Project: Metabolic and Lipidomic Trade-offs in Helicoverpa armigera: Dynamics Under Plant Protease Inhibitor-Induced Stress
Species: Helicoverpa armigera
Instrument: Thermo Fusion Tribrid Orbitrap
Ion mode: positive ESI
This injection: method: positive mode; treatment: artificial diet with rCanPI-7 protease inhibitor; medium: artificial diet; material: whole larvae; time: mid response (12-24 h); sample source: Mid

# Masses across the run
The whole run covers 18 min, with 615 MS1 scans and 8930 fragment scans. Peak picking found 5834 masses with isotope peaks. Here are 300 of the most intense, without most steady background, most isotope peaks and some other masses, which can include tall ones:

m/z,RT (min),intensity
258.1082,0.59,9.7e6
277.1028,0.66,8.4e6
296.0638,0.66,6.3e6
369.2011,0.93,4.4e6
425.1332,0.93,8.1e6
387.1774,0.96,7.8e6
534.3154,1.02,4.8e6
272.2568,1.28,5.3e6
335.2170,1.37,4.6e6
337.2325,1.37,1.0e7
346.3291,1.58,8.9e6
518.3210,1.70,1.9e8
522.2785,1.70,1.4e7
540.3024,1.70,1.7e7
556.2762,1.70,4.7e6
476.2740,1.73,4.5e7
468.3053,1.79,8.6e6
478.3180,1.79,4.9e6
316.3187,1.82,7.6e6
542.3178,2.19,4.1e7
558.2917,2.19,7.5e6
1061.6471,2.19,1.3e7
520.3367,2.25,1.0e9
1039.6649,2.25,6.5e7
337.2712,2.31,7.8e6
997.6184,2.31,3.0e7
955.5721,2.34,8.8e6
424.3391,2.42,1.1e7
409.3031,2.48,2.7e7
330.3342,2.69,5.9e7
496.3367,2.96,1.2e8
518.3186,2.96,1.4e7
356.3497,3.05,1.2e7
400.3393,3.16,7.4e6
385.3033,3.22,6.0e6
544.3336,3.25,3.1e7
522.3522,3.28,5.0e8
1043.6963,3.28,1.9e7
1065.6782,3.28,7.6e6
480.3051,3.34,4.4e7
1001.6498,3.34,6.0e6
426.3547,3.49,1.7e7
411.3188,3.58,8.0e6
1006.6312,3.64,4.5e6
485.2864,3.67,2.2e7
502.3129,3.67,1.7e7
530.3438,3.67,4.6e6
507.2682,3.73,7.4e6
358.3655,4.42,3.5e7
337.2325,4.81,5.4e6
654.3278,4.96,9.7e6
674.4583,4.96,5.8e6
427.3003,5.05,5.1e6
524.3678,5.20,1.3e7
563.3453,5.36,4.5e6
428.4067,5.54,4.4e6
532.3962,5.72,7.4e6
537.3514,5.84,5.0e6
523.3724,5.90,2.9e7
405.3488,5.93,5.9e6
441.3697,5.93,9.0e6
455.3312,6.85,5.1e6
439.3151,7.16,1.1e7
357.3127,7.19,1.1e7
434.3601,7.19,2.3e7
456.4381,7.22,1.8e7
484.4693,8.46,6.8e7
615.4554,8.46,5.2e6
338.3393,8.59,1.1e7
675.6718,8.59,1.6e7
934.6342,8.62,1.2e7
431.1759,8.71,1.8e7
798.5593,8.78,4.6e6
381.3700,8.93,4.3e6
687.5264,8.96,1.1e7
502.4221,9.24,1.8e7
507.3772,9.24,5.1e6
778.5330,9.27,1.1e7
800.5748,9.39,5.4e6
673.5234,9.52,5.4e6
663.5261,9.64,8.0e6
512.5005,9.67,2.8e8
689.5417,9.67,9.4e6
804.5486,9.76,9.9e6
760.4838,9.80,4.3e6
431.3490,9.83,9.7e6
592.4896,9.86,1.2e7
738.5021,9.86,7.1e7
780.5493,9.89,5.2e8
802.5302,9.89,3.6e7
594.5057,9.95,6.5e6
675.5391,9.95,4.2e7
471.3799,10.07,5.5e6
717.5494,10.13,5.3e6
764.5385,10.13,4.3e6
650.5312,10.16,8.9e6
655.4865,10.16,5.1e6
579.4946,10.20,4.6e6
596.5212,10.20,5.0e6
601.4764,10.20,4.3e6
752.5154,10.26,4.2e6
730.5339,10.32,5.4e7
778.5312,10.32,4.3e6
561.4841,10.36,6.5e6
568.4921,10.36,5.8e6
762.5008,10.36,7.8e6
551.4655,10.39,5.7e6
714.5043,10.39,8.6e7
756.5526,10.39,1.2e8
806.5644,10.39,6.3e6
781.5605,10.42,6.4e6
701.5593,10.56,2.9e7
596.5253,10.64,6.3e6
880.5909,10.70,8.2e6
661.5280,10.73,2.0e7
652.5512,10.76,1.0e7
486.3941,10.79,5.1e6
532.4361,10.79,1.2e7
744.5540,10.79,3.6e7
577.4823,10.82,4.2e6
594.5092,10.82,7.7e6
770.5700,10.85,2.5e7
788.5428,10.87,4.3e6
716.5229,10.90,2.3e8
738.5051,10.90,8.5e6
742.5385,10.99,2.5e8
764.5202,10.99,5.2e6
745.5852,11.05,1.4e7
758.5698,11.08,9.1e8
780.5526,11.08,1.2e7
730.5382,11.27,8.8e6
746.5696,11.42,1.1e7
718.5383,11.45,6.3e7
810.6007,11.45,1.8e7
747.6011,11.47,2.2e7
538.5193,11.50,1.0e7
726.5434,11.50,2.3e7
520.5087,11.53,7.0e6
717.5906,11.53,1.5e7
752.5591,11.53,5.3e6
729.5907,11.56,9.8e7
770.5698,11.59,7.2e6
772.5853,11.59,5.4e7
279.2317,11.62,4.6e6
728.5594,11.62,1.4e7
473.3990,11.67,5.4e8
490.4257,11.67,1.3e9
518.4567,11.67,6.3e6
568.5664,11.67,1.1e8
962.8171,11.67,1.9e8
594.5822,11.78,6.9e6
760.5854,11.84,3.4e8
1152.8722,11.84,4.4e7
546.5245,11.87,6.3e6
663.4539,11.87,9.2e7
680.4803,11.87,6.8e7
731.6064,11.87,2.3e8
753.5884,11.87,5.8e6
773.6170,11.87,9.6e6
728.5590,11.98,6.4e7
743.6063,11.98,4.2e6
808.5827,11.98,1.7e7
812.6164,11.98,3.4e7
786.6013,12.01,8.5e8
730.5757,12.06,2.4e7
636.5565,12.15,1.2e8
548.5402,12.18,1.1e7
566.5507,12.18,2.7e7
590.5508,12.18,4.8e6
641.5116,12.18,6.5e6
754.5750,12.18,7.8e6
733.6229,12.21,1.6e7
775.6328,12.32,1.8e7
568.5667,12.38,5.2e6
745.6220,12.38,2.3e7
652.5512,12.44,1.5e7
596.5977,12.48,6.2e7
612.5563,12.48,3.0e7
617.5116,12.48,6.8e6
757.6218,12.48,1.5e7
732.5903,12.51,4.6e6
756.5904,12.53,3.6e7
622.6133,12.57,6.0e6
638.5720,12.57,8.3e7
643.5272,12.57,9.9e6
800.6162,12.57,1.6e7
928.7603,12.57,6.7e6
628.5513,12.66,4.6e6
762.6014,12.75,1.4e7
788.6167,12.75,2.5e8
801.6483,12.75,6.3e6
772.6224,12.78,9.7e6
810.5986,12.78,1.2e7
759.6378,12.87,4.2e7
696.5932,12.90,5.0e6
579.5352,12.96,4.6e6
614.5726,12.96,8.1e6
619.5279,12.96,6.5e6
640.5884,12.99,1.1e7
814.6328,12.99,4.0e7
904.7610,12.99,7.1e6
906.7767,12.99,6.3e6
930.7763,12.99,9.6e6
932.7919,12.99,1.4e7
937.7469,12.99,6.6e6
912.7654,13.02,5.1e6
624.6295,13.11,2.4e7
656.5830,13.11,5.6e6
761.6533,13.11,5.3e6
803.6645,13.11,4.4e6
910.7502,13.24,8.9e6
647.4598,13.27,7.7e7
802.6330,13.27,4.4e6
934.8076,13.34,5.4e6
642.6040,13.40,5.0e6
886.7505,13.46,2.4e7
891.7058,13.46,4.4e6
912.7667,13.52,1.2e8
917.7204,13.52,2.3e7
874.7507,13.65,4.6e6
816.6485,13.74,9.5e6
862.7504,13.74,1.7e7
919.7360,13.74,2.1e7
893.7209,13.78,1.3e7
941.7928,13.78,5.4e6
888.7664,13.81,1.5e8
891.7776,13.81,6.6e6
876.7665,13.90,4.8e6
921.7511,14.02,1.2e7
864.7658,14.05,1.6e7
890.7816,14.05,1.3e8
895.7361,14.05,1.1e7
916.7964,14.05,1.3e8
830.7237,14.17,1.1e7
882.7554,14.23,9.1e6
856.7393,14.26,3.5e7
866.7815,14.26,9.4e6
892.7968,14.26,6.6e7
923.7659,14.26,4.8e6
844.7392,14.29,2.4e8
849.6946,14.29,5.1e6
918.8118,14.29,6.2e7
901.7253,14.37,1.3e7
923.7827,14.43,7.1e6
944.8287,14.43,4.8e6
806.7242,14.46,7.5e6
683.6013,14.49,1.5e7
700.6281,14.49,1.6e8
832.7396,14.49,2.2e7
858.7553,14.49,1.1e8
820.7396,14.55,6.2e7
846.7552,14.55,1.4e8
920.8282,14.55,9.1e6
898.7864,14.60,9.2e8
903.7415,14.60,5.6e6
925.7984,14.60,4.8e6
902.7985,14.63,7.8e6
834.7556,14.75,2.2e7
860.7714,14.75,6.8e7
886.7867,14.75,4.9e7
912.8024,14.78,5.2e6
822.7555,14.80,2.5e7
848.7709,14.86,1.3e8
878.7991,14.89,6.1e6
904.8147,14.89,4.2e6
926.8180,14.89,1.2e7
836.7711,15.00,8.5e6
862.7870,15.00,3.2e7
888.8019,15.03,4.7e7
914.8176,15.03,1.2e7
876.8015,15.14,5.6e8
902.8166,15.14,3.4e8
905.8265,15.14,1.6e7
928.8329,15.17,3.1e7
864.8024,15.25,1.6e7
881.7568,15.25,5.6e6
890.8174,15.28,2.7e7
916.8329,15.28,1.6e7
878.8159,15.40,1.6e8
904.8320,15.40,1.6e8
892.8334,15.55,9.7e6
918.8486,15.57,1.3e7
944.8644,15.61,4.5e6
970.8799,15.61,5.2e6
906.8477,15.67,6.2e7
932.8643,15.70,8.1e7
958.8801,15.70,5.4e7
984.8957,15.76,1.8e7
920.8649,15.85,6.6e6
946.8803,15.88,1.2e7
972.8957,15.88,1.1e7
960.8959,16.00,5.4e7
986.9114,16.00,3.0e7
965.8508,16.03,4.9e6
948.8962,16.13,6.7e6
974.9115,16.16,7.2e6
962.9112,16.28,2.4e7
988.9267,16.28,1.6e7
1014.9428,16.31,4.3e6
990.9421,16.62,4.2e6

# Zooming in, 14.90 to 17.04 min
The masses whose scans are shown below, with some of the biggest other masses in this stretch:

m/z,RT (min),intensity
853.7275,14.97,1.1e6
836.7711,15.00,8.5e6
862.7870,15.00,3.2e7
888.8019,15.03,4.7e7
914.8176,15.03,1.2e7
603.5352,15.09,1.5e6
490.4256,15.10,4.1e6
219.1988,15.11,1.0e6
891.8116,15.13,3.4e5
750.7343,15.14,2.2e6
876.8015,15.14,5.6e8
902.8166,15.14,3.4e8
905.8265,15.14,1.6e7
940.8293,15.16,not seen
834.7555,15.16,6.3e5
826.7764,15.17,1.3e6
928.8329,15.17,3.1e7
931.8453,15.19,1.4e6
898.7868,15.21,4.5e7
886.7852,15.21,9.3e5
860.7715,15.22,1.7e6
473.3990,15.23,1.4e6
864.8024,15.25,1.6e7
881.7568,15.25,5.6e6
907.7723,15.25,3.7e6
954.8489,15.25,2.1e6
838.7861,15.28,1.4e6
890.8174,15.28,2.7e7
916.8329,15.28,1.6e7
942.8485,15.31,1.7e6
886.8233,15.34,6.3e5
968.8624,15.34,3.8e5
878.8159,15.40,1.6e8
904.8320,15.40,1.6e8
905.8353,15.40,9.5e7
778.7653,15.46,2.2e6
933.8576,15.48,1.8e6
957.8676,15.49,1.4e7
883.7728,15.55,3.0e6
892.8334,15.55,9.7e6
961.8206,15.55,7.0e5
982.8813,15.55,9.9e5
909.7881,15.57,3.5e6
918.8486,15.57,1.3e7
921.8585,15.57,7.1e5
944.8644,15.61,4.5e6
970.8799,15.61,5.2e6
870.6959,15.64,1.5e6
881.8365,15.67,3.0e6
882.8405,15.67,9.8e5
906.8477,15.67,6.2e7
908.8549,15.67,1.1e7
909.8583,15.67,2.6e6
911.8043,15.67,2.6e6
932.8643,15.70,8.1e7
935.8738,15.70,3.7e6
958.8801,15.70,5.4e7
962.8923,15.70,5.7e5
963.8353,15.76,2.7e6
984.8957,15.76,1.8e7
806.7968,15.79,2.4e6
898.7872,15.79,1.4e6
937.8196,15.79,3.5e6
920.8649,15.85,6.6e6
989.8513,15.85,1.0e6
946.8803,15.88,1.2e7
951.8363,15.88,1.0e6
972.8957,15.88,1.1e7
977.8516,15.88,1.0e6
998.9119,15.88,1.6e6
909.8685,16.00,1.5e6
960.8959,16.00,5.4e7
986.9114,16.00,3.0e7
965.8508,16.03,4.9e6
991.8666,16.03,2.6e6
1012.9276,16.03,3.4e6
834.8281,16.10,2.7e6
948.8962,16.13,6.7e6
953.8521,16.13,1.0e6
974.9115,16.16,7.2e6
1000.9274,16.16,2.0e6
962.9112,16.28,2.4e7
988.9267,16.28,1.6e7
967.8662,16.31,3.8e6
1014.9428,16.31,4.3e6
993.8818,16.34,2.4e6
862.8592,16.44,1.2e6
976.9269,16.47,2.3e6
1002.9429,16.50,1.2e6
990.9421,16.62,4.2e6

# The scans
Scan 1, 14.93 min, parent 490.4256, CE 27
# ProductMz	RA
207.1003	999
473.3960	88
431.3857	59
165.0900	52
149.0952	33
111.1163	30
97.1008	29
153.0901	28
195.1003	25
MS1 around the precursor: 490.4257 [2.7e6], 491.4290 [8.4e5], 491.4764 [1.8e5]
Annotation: Level 3: C31H52O3 | [M+NH4]+ | alpha-TOCHOPHERYL ACETATE or isomer | CC(=O)Oc1c(C)c(C)c2c(c1C)CCC(C)(CCCC(C)CCCC(C)CCCC(C)C)O2 Chain, branch and double-bond positions are not determined. Belongs to Lipids and lipid-like molecules / Prenol lipids.
Peak assignments:
97.1008 = C7H13+
111.1163 = C8H15+
149.0952 = C10H13O+
153.0901 = C9H13O2+
165.0900 = C10H13O2+
195.1003 = C11H15O3+
207.1003 = C12H15O3+
431.3857 = C29H51O2+ loss of C2H5NO

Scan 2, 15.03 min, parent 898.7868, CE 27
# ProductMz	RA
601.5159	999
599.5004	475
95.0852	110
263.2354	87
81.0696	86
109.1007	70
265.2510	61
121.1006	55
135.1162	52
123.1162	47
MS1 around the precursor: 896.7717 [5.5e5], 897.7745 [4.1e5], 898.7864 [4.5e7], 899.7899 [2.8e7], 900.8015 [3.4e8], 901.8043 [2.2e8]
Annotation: triacylglycerol; TG 54:5; C57H100O6; [M+NH4]+.
Peak assignments:
81.0696 = C6H9+
95.0852 = C7H11+
109.1007 = C8H13+
121.1006 = C9H13+
123.1162 = C9H15+
135.1162 = C10H15+
263.2354 = C18H31O+
265.2510 = C18H33O+
599.5004 = C39H67O4+
601.5159 = C39H69O4+

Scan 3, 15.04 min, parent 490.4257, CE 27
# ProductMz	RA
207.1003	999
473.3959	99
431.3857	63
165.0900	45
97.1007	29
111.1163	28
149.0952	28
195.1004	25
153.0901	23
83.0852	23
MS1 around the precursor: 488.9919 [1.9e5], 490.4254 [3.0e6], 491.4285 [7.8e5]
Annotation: Level 3: C31H52O3 | [M+NH4]+ | alpha-TOCHOPHERYL ACETATE or isomer | CC(=O)Oc1c(C)c(C)c2c(c1C)CCC(C)(CCCC(C)CCCC(C)CCCC(C)C)O2 Branching and double-bond position are not determined by this spectrum. (Lipids and lipid-like molecules / Prenol lipids).
Peak assignments:
83.0852 = C6H11+
97.1007 = C7H13+
111.1163 = C8H15+
149.0952 = C10H13O+
153.0901 = C9H13O2+
165.0900 = C10H13O2+
195.1004 = C11H15O3+
207.1003 = C12H15O3+
431.3857 = C29H51O2+ loss of C2H5NO

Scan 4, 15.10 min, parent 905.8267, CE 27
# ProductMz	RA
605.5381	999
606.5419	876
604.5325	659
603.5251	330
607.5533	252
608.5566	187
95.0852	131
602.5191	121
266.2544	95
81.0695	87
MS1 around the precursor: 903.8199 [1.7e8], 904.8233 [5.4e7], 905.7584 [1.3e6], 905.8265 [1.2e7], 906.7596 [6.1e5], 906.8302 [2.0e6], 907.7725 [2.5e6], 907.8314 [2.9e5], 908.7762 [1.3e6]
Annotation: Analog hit: TG 54:2 | [M+NH4]+ | delta +0.9952 | +N -CH. (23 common, 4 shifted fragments) Formula C56H105NO6, [M+NH4]+. Treat the relationship as a lead only.
Peak assignments:
95.0852 = C7H11+
606.5419 = C38H72NO4+

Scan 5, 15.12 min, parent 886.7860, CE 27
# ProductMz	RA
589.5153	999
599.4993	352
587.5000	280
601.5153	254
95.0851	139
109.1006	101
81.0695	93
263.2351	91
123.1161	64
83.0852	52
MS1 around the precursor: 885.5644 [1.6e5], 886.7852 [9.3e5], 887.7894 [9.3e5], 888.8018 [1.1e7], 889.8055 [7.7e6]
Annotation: Level 3: TG 53:4 | C56H100O6 | [M+NH4]+. Only the total of carbons and double bonds is known.
Peak assignments:
81.0695 = C6H9+
83.0852 = C6H11+
95.0851 = C7H11+
109.1006 = C8H13+
123.1161 = C9H15+
263.2351 = C18H31O+
587.5000 = C38H67O4+
589.5153 = C38H69O4+
599.4993 = C39H67O4+
601.5153 = C39H69O4+

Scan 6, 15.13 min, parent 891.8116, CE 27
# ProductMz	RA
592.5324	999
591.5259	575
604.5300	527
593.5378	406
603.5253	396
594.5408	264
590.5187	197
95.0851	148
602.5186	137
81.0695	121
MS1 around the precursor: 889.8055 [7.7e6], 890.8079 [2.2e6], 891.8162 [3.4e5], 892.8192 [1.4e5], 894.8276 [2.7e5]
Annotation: Level 4: C55H103NO6 | [M+NH4]+.
Peak assignments:
81.0695 = C6H9+
95.0851 = C7H11+
591.5259 = C33H71N2O6+
594.5408 = C37H72NO4+
603.5253 = C34H71N2O6+
604.5300 = C38H70NO4+

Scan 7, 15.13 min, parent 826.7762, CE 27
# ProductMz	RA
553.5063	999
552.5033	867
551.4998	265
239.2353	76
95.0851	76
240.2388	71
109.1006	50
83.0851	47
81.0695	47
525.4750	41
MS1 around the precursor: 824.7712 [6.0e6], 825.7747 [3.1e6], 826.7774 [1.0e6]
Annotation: Low-mass fragments fit 109.1006 C8H13+, 95.0851 C7H11+. Formula: undetermined. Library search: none.

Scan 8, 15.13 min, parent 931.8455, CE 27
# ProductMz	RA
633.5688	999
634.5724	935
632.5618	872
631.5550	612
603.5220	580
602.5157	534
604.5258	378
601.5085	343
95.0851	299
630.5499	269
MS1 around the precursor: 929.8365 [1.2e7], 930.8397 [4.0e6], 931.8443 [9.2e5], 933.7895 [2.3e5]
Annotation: Composition C58H111N2O6+; not identified further. This ion alone may not settle the call.
Peak assignments:
95.0851 = C7H11+
601.5085 = C34H69N2O6+
602.5157 = C38H68NO4+
603.5220 = C34H71N2O6+
604.5258 = C38H70NO4+
631.5550 = C36H75N2O6+
632.5618 = C40H74NO4+
633.5688 = C36H77N2O6+
634.5724 = C40H76NO4+

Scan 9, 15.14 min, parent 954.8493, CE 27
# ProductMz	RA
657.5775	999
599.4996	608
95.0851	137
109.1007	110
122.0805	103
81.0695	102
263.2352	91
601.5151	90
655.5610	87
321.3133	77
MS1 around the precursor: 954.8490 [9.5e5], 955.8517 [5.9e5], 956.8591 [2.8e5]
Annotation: Lipid: TG 58:5 (C61H108O6, [M+NH4]+).
Peak assignments:
81.0695 = C6H9+
95.0851 = C7H11+
109.1007 = C8H13+
122.0805 = C4H12NO3+
263.2352 = C18H31O+
321.3133 = C22H41O+
599.4996 = C39H67O4+
601.5151 = C39H69O4+
655.5610 = C43H75O4+
657.5775 = C43H77O4+

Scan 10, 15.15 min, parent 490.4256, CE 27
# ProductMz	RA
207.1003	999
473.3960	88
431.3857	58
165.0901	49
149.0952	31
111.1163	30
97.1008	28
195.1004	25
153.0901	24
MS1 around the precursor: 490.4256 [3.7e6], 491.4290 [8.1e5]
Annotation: Formula C31H52O3, ion [M+NH4]+. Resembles alpha-TOCHOPHERYL ACETATE (CC(=O)Oc1c(C)c(C)c2c(c1C)CCC(C)(CCCC(C)CCCC(C)CCCC(C)C)O2) but not peak for peak; possibly an isomer. Branching and double-bond position are not determined by this spectrum. Compound class: Lipids and lipid-like molecules / Prenol lipids.
Peak assignments:
97.1008 = C7H13+
111.1163 = C8H15+
149.0952 = C10H13O+
153.0901 = C9H13O2+
165.0901 = C10H13O2+
195.1004 = C11H15O3+
207.1003 = C12H15O3+
431.3857 = C29H51O2+ loss of C2H5NO

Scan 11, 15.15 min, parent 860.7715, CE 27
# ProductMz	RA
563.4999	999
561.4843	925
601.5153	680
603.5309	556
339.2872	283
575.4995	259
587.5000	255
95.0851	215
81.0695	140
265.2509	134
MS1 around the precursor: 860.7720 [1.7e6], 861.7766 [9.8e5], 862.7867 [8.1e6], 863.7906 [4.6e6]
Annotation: Level 3: TG 51:3 | C54H98O6 | [M+NH4]+.
Peak assignments:
81.0695 = C6H9+
95.0851 = C7H11+
265.2509 = C18H33O+
339.2872 = C21H39O3+
561.4843 = C36H65O4+
563.4999 = C36H67O4+
575.4995 = C37H67O4+
587.5000 = C38H67O4+
601.5153 = C39H69O4+
603.5309 = C39H71O4+

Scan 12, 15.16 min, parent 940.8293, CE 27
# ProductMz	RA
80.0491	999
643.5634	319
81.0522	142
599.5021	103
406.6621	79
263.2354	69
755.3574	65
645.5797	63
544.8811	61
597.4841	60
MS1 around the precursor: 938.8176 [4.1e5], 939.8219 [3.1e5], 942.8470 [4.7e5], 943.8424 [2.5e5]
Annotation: Composition C60H110NO6+; not identified further. Class: Glycerolipids.
Peak assignments:
263.2354 = C18H31O+
597.4841 = C39H65O4+
599.5021 = C39H67O4+
643.5634 = C42H75O4+
645.5797 = C42H77O4+

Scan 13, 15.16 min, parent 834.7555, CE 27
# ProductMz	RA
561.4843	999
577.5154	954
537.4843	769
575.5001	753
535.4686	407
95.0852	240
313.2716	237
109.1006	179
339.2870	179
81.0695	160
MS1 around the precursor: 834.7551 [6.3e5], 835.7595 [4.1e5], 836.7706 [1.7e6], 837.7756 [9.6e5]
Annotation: Lipid: TG 49:2 (C52H96O6, [M+NH4]+). Sum composition; the individual chains are not resolved.
Peak assignments:
81.0695 = C6H9+
95.0852 = C7H11+
109.1006 = C8H13+
313.2716 = C19H37O3+
339.2870 = C21H39O3+
535.4686 = C34H63O4+
537.4843 = C34H65O4+
561.4843 = C36H65O4+
575.5001 = C37H67O4+
577.5154 = C37H69O4+

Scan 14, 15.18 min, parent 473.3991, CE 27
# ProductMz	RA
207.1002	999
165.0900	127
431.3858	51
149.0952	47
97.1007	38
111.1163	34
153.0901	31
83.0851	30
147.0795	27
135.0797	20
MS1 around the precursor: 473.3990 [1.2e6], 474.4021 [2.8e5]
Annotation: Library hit: alpha-TOCHOPHERYL ACETATE; C31H52O3; [M+H]+; CC(=O)Oc1c(C)c(C)c2c(c1C)CCC(C)(CCCC(C)CCCC(C)CCCC(C)C)O2. Chain, branch and double-bond positions are not determined. Compound class: Lipids and lipid-like molecules / Prenol lipids.
Peak assignments:
83.0851 = C6H11+
97.1007 = C7H13+
111.1163 = C8H15+
147.0795 = C10H11O+
149.0952 = C10H13O+
153.0901 = C9H13O2+
165.0900 = C10H13O2+
207.1002 = C12H15O3+
431.3858 = C29H51O2+ loss of C2H2O

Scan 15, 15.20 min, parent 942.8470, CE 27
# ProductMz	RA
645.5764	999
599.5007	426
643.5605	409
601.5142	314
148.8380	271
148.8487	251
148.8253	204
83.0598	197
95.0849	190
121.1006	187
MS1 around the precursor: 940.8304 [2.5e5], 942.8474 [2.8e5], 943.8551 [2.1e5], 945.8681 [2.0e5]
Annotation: Level 3: TG 57:4 | C60H108O6 | [M+NH4]+.
Peak assignments:
95.0849 = C7H11+
121.1006 = C9H13+
599.5007 = C39H67O4+
601.5142 = C39H69O4+
643.5605 = C42H75O4+
645.5764 = C42H77O4+

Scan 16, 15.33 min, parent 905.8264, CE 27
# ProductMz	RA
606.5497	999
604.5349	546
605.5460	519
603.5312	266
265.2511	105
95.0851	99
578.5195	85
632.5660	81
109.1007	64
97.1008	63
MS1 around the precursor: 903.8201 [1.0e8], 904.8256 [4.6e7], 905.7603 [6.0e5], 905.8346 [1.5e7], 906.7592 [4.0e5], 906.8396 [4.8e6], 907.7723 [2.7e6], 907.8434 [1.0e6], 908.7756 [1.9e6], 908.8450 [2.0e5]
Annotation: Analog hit: TG 52:2 | [M+NH4]+ | delta +29.0265 | +CH3N. (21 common, 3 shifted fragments) Formula C56H105NO6, [M+NH4]+. Treat the relationship as a lead only.
Peak assignments:
95.0851 = C7H11+
97.1008 = C7H13+
109.1007 = C8H13+
265.2511 = C18H33O+

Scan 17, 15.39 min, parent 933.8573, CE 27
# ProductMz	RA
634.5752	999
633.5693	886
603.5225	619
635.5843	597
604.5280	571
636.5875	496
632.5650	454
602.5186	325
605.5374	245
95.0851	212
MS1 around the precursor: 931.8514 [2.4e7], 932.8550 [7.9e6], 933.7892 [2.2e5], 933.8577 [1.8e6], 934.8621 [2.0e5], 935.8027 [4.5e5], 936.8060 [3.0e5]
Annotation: Composition C58H113N2O6+; not identified further. This ion alone may not settle the call.
Peak assignments:
95.0851 = C7H11+
603.5225 = C34H71N2O6+
604.5280 = C38H70NO4+
633.5693 = C36H77N2O6+
634.5752 = C40H76NO4+
636.5875 = C40H78NO4+

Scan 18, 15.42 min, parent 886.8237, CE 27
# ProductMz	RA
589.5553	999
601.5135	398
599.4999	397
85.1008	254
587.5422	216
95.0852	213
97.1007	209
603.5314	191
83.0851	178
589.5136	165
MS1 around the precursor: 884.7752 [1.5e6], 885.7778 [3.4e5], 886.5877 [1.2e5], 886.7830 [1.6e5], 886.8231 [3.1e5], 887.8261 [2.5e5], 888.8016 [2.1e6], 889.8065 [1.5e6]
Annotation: Composition C57H108NO5+; not identified further. Class: Glycerolipids.
Peak assignments:
83.0851 = C6H11+
85.1008 = C6H13+
95.0852 = C7H11+
97.1007 = C7H13+
589.5136 = C38H69O4+
589.5553 = C39H73O3+
601.5135 = C39H69O4+
603.5314 = C39H71O4+

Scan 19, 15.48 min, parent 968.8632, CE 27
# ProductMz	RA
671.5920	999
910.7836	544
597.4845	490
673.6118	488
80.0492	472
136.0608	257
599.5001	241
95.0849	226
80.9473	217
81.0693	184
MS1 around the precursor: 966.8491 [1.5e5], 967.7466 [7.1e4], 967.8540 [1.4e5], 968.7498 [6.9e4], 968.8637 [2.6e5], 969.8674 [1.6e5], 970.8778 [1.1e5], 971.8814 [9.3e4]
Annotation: Composition C62H114NO6+; not identified further. Class: Glycerolipids.
Peak assignments:
81.0693 = C6H9+
95.0849 = C7H11+
597.4845 = C39H65O4+
599.5001 = C39H67O4+
671.5920 = C44H79O4+
673.6118 = C44H81O4+
910.7836 = C58H104NO6+ loss of C4H10

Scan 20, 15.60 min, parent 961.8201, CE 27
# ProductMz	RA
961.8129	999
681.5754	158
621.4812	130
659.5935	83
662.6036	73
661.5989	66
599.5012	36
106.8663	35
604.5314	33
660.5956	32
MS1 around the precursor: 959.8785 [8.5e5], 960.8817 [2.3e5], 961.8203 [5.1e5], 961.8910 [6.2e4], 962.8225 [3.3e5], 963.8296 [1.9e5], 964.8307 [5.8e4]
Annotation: Tentative composition C61H110NaO6+.
Peak assignments:
621.4812 = C39H66NaO4+
961.8129 = precursor

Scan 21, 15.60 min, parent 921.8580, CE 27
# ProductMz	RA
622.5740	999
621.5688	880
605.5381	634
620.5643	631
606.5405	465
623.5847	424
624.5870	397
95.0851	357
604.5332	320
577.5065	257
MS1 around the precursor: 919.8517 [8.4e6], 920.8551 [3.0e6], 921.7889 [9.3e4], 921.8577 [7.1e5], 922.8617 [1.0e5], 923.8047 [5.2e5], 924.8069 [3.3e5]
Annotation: Composition C57H113N2O6+; not identified further. This ion alone may not settle the call.
Peak assignments:
95.0851 = C7H11+
605.5381 = C34H73N2O6+
606.5405 = C38H72NO4+
622.5740 = C39H76NO4+
624.5870 = C39H78NO4+

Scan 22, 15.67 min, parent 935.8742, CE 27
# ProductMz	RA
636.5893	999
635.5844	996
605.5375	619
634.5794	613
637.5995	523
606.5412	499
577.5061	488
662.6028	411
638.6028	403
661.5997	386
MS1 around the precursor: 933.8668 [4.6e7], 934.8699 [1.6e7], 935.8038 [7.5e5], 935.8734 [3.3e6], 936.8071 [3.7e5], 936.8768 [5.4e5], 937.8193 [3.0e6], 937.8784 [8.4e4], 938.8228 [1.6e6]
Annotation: Composition C58H115N2O6+; not identified further. This ion alone may not settle the call.
Peak assignments:
606.5412 = C38H72NO4+
636.5893 = C40H78NO4+
638.6028 = C40H80NO4+
661.5997 = C38H81N2O6+
662.6028 = C42H80NO4+

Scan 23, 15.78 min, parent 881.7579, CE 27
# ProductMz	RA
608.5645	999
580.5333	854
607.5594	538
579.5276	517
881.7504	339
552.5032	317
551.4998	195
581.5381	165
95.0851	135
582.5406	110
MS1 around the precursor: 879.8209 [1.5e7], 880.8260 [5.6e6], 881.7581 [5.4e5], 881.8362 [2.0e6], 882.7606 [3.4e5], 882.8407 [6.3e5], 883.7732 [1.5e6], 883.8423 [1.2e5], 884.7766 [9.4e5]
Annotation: Composition C55H102NaO6+; not identified further. This scan alone may not settle the call. The spectrum may be mixed.

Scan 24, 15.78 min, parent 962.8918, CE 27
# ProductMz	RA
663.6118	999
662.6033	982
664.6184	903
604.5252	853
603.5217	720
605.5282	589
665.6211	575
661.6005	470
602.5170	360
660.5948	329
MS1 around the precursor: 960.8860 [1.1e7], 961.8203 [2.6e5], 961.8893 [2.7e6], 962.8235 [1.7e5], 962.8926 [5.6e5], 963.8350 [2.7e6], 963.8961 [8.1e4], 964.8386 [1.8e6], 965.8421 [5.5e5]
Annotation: Tentative composition C61H118NO6+. Class: Glycerolipids. The selected precursor is its M+2 isotope peak.

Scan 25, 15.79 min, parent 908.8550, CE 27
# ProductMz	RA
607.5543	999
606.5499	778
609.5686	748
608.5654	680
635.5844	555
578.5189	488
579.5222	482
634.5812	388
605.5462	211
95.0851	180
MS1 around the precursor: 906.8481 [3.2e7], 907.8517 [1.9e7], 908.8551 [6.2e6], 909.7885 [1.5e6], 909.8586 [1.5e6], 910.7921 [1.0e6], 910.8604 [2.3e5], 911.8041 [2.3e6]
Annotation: Tentative composition C57H112NO6+. The selected precursor is its M+2 isotope peak.

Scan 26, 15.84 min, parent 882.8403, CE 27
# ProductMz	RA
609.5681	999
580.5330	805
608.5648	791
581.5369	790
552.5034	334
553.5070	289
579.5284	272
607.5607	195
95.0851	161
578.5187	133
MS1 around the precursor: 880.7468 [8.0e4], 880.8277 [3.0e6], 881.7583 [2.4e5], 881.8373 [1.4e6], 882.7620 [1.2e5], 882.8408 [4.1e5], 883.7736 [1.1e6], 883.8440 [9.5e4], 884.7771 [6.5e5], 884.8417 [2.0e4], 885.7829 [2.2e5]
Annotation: Low-mass fragments fit 95.0851 C7H11+. Formula: undetermined. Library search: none.

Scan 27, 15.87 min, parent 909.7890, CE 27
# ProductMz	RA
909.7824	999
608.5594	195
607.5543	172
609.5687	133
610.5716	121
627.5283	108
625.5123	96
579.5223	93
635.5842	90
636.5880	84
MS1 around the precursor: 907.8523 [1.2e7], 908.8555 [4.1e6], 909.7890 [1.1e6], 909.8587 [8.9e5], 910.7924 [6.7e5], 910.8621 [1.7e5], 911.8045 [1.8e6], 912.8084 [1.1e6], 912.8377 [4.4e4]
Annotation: Tentative composition C57H106NaO6+.

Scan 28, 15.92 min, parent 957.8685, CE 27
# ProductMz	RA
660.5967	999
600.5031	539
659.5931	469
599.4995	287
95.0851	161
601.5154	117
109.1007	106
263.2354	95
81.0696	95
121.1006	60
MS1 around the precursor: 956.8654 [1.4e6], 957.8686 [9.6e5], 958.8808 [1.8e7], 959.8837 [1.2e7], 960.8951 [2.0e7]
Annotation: Tentative composition C61H114NO6+.

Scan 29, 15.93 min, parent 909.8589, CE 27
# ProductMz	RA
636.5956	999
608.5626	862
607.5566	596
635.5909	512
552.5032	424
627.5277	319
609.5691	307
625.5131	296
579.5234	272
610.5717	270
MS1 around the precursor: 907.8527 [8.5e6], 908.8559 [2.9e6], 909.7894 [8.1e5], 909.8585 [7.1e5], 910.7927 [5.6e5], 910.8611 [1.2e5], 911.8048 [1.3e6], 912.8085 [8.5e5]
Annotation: Composition C56H113N2O6+; not identified further. This ion alone may not settle the call. The spectrum may be mixed.
Peak assignments:
608.5626 = C38H74NO4+
610.5717 = C38H76NO4+
627.5277 = C36H71N2O6+
635.5909 = C41H79O4+

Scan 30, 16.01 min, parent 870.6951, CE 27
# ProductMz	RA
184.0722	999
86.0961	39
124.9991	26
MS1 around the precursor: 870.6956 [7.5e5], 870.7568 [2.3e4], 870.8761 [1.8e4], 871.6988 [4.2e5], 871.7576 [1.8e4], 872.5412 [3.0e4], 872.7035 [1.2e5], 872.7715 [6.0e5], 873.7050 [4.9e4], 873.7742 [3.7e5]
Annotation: C50H97NO8P+; most likely C50H96NO8P as [M+H]+. No structure assigned. Class: Glycerophospholipids.
Peak assignments:
184.0722 = C5H15NO4P+

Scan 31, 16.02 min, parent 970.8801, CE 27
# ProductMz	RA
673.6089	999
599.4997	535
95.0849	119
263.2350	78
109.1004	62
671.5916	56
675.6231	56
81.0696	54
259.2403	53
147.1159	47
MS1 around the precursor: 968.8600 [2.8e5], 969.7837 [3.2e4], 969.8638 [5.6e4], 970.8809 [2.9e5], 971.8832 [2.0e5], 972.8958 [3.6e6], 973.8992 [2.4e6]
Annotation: triacylglycerol; TG 59:4; C62H112O6; [M+NH4]+. Sum composition; the individual chains are not resolved.
Peak assignments:
81.0696 = C6H9+
95.0849 = C7H11+
109.1004 = C8H13+
147.1159 = C11H15+
259.2403 = C19H31+
263.2350 = C18H31O+
599.4997 = C39H67O4+
671.5916 = C44H79O4+
673.6089 = C44H81O4+
675.6231 = C44H83O4+

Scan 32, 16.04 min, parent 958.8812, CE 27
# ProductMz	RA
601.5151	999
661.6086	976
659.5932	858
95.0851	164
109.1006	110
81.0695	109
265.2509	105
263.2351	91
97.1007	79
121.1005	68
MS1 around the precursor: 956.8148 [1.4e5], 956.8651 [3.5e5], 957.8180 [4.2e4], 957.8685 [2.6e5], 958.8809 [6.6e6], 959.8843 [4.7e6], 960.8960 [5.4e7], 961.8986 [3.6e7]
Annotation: Lipid: TG 58:3 (C61H112O6, [M+NH4]+). Sum composition; the individual chains are not resolved.
Peak assignments:
81.0695 = C6H9+
95.0851 = C7H11+
97.1007 = C7H13+
109.1006 = C8H13+
121.1005 = C9H13+
263.2351 = C18H31O+
265.2509 = C18H33O+
601.5151 = C39H69O4+
659.5932 = C43H79O4+
661.6086 = C43H81O4+

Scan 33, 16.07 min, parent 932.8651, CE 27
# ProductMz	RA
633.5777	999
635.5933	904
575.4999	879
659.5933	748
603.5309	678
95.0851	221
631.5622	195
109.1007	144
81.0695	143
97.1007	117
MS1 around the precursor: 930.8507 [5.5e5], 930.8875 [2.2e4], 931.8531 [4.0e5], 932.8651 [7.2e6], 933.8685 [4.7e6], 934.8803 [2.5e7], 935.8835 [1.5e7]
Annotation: Lipid: TG 56:2 (C59H110O6, [M+NH4]+).
Peak assignments:
81.0695 = C6H9+
95.0851 = C7H11+
97.1007 = C7H13+
109.1007 = C8H13+
575.4999 = C37H67O4+
603.5309 = C39H71O4+
631.5622 = C41H75O4+
633.5777 = C41H77O4+
635.5933 = C41H79O4+
659.5933 = C43H79O4+

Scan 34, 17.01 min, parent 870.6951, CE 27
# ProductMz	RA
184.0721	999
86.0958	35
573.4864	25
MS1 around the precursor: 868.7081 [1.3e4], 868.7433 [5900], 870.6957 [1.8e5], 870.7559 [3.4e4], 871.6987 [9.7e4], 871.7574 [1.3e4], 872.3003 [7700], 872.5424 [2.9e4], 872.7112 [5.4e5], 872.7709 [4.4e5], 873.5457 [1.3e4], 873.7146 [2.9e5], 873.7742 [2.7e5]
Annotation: Lipid: PC 42:2 (C50H96NO8P, [M+H]+). Sum composition; the individual chains are not resolved.
Peak assignments:
184.0721 = C5H15NO4P+

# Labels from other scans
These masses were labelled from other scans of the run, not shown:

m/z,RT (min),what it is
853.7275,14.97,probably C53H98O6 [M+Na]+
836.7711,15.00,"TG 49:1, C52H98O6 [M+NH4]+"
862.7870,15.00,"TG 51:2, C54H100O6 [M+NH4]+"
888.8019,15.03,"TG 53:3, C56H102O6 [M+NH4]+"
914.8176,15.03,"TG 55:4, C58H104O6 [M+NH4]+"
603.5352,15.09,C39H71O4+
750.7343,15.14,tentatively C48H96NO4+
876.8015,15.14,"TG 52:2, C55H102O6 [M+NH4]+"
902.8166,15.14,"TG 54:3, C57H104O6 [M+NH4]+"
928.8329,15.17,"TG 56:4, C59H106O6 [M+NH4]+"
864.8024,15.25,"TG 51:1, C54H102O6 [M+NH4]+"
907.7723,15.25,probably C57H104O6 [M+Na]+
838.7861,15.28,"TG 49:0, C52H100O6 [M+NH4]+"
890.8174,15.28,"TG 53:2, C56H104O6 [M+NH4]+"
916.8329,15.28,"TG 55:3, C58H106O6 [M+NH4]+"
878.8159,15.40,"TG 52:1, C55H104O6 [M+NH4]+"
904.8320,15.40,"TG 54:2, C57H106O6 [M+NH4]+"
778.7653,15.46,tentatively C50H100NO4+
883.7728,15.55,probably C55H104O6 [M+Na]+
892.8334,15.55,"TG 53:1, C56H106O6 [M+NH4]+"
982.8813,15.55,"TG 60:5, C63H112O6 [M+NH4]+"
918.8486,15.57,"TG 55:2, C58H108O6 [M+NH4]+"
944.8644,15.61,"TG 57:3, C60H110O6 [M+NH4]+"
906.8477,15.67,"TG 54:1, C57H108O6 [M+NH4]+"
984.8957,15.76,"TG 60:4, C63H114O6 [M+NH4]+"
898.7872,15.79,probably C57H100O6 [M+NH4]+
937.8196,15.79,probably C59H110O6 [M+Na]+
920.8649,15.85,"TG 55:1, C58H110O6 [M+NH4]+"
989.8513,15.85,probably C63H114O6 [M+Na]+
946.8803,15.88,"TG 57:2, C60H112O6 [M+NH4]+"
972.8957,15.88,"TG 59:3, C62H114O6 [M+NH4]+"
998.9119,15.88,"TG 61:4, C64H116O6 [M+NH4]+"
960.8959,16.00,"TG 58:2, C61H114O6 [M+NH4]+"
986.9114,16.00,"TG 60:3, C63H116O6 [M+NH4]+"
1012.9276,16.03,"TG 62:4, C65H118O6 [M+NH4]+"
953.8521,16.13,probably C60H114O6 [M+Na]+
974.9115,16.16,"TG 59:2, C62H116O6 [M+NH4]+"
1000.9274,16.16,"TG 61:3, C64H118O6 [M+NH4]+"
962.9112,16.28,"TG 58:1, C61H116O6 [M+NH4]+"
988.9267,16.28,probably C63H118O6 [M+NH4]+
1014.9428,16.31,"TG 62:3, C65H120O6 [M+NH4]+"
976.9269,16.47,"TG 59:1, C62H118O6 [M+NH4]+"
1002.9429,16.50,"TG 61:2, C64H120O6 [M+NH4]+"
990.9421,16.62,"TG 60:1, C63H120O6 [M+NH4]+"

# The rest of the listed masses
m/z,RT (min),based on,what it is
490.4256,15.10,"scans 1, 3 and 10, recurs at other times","tentatively alpha-TOCHOPHERYL ACETATE or an isomer, C31H52O3 [M+NH4]+ (perhaps background, or a peak's tail)"
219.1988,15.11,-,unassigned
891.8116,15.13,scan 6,probably C55H103NO6 [M+NH4]+
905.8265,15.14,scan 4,probably C56H105NO6 [M+NH4]+
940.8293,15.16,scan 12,"C60H110NO6+ (not in the survey scan, so doubtful)"
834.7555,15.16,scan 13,"TG 49:2, C52H96O6 [M+NH4]+"
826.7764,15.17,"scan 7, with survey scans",probably an isotope peak of 824.7712
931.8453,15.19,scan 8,probably C58H111N2O6+
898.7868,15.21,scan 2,"TG 54:5, C57H100O6 [M+NH4]+"
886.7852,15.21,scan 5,"TG 53:4, C56H100O6 [M+NH4]+"
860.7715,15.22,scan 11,"TG 51:3, C54H98O6 [M+NH4]+"
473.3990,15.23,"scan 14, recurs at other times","putatively alpha-TOCHOPHERYL ACETATE or an isomer, C31H52O3 [M+H]+ (perhaps background, or a peak's tail)"
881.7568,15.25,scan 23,probably C55H102NaO6+ (the spectrum may be mixed)
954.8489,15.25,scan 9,"TG 58:5, C61H108O6 [M+NH4]+"
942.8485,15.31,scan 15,"TG 57:4, C60H108O6 [M+NH4]+"
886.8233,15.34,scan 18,C57H108NO5+
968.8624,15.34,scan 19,C62H114NO6+
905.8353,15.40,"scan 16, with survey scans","probably an isotope peak of 904.8320, and not the ion that its scan alone suggests"
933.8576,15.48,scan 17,probably C58H113N2O6+
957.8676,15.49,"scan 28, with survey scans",probably an isotope peak of 956.8643
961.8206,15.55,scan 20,tentatively C61H110NaO6+
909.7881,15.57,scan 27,tentatively C57H106NaO6+
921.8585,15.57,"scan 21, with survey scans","probably an isotope peak of 918.8486, and not the ion that its scan alone suggests"
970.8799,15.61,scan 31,"TG 59:4, C62H112O6 [M+NH4]+"
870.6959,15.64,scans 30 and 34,"PC 42:2, C50H96NO8P [M+H]+"
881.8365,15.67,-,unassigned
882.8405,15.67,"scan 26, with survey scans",probably an isotope peak of 881.8365
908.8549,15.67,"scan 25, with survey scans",probably an isotope peak of 906.8477
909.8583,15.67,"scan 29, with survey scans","probably an isotope peak of 906.8477, and not the ion that its scan alone suggests"
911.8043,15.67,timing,probably [M+Na]+ of the molecule that gives 906.8477 (TG 54:1)
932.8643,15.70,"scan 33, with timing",probably [M+NH4]+ of the molecule that gives 937.8196 (C59H110O6)
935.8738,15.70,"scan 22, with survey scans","probably an isotope peak of 932.8643, and not the ion that its scan alone suggests"
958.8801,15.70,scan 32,"TG 58:3, C61H112O6 [M+NH4]+"
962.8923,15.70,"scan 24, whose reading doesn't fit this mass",unassigned
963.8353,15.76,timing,probably [M+Na]+ of the molecule that gives 958.8801 (TG 58:3)
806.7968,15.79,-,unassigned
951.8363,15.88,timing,probably [M+Na]+ of the molecule that gives 946.8803 (TG 57:2)
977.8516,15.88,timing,probably [M+Na]+ of the molecule that gives 972.8957 (TG 59:3)
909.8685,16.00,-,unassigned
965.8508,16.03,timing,probably [M+Na]+ of the molecule that gives 960.8959 (TG 58:2)
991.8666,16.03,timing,probably [M+Na]+ of the molecule that gives 986.9114 (TG 60:3)
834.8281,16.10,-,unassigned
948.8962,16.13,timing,probably [M+NH4]+ of the molecule that gives 953.8521 (C60H114O6)
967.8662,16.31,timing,probably [M+Na]+ of the molecule that gives 962.9112 (TG 58:1)
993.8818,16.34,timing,probably [M+Na]+ of the molecule that gives 988.9267 (C63H118O6)
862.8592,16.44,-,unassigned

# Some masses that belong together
- At 15.67 min, 2 masses probably come from one molecule, TG 54:1 (C57H108O6): 906.8477 [M+NH4]+ and 911.8043 [M+Na]+.
- At 15.70 min, 2 masses probably come from one molecule, TG 58:3 (C61H112O6): 958.8801 [M+NH4]+ and 963.8353 [M+Na]+.
- At 15.79 min, 2 masses probably come from one molecule, C59H110O6: 937.8196 [M+Na]+ and 932.8643 [M+NH4]+.
- At 15.88 min, 2 masses probably come from one molecule, TG 57:2 (C60H112O6): 946.8803 [M+NH4]+ and 951.8363 [M+Na]+.
- At 15.88 min, 2 masses probably come from one molecule, TG 59:3 (C62H114O6): 972.8957 [M+NH4]+ and 977.8516 [M+Na]+.
- At 16.00 min, 2 masses probably come from one molecule, TG 58:2 (C61H114O6): 960.8959 [M+NH4]+ and 965.8508 [M+Na]+.
- At 16.00 min, 2 masses probably come from one molecule, TG 60:3 (C63H116O6): 986.9114 [M+NH4]+ and 991.8666 [M+Na]+.
- At 16.13 min, 2 masses probably come from one molecule, C60H114O6: 953.8521 [M+Na]+ and 948.8962 [M+NH4]+.
- At 16.28 min, 2 masses probably come from one molecule, TG 58:1 (C61H116O6): 962.9112 [M+NH4]+ and 967.8662 [M+Na]+.
- At 16.28 min, 2 masses probably come from one molecule, C63H118O6: 988.9267 [M+NH4]+ and 993.8818 [M+Na]+.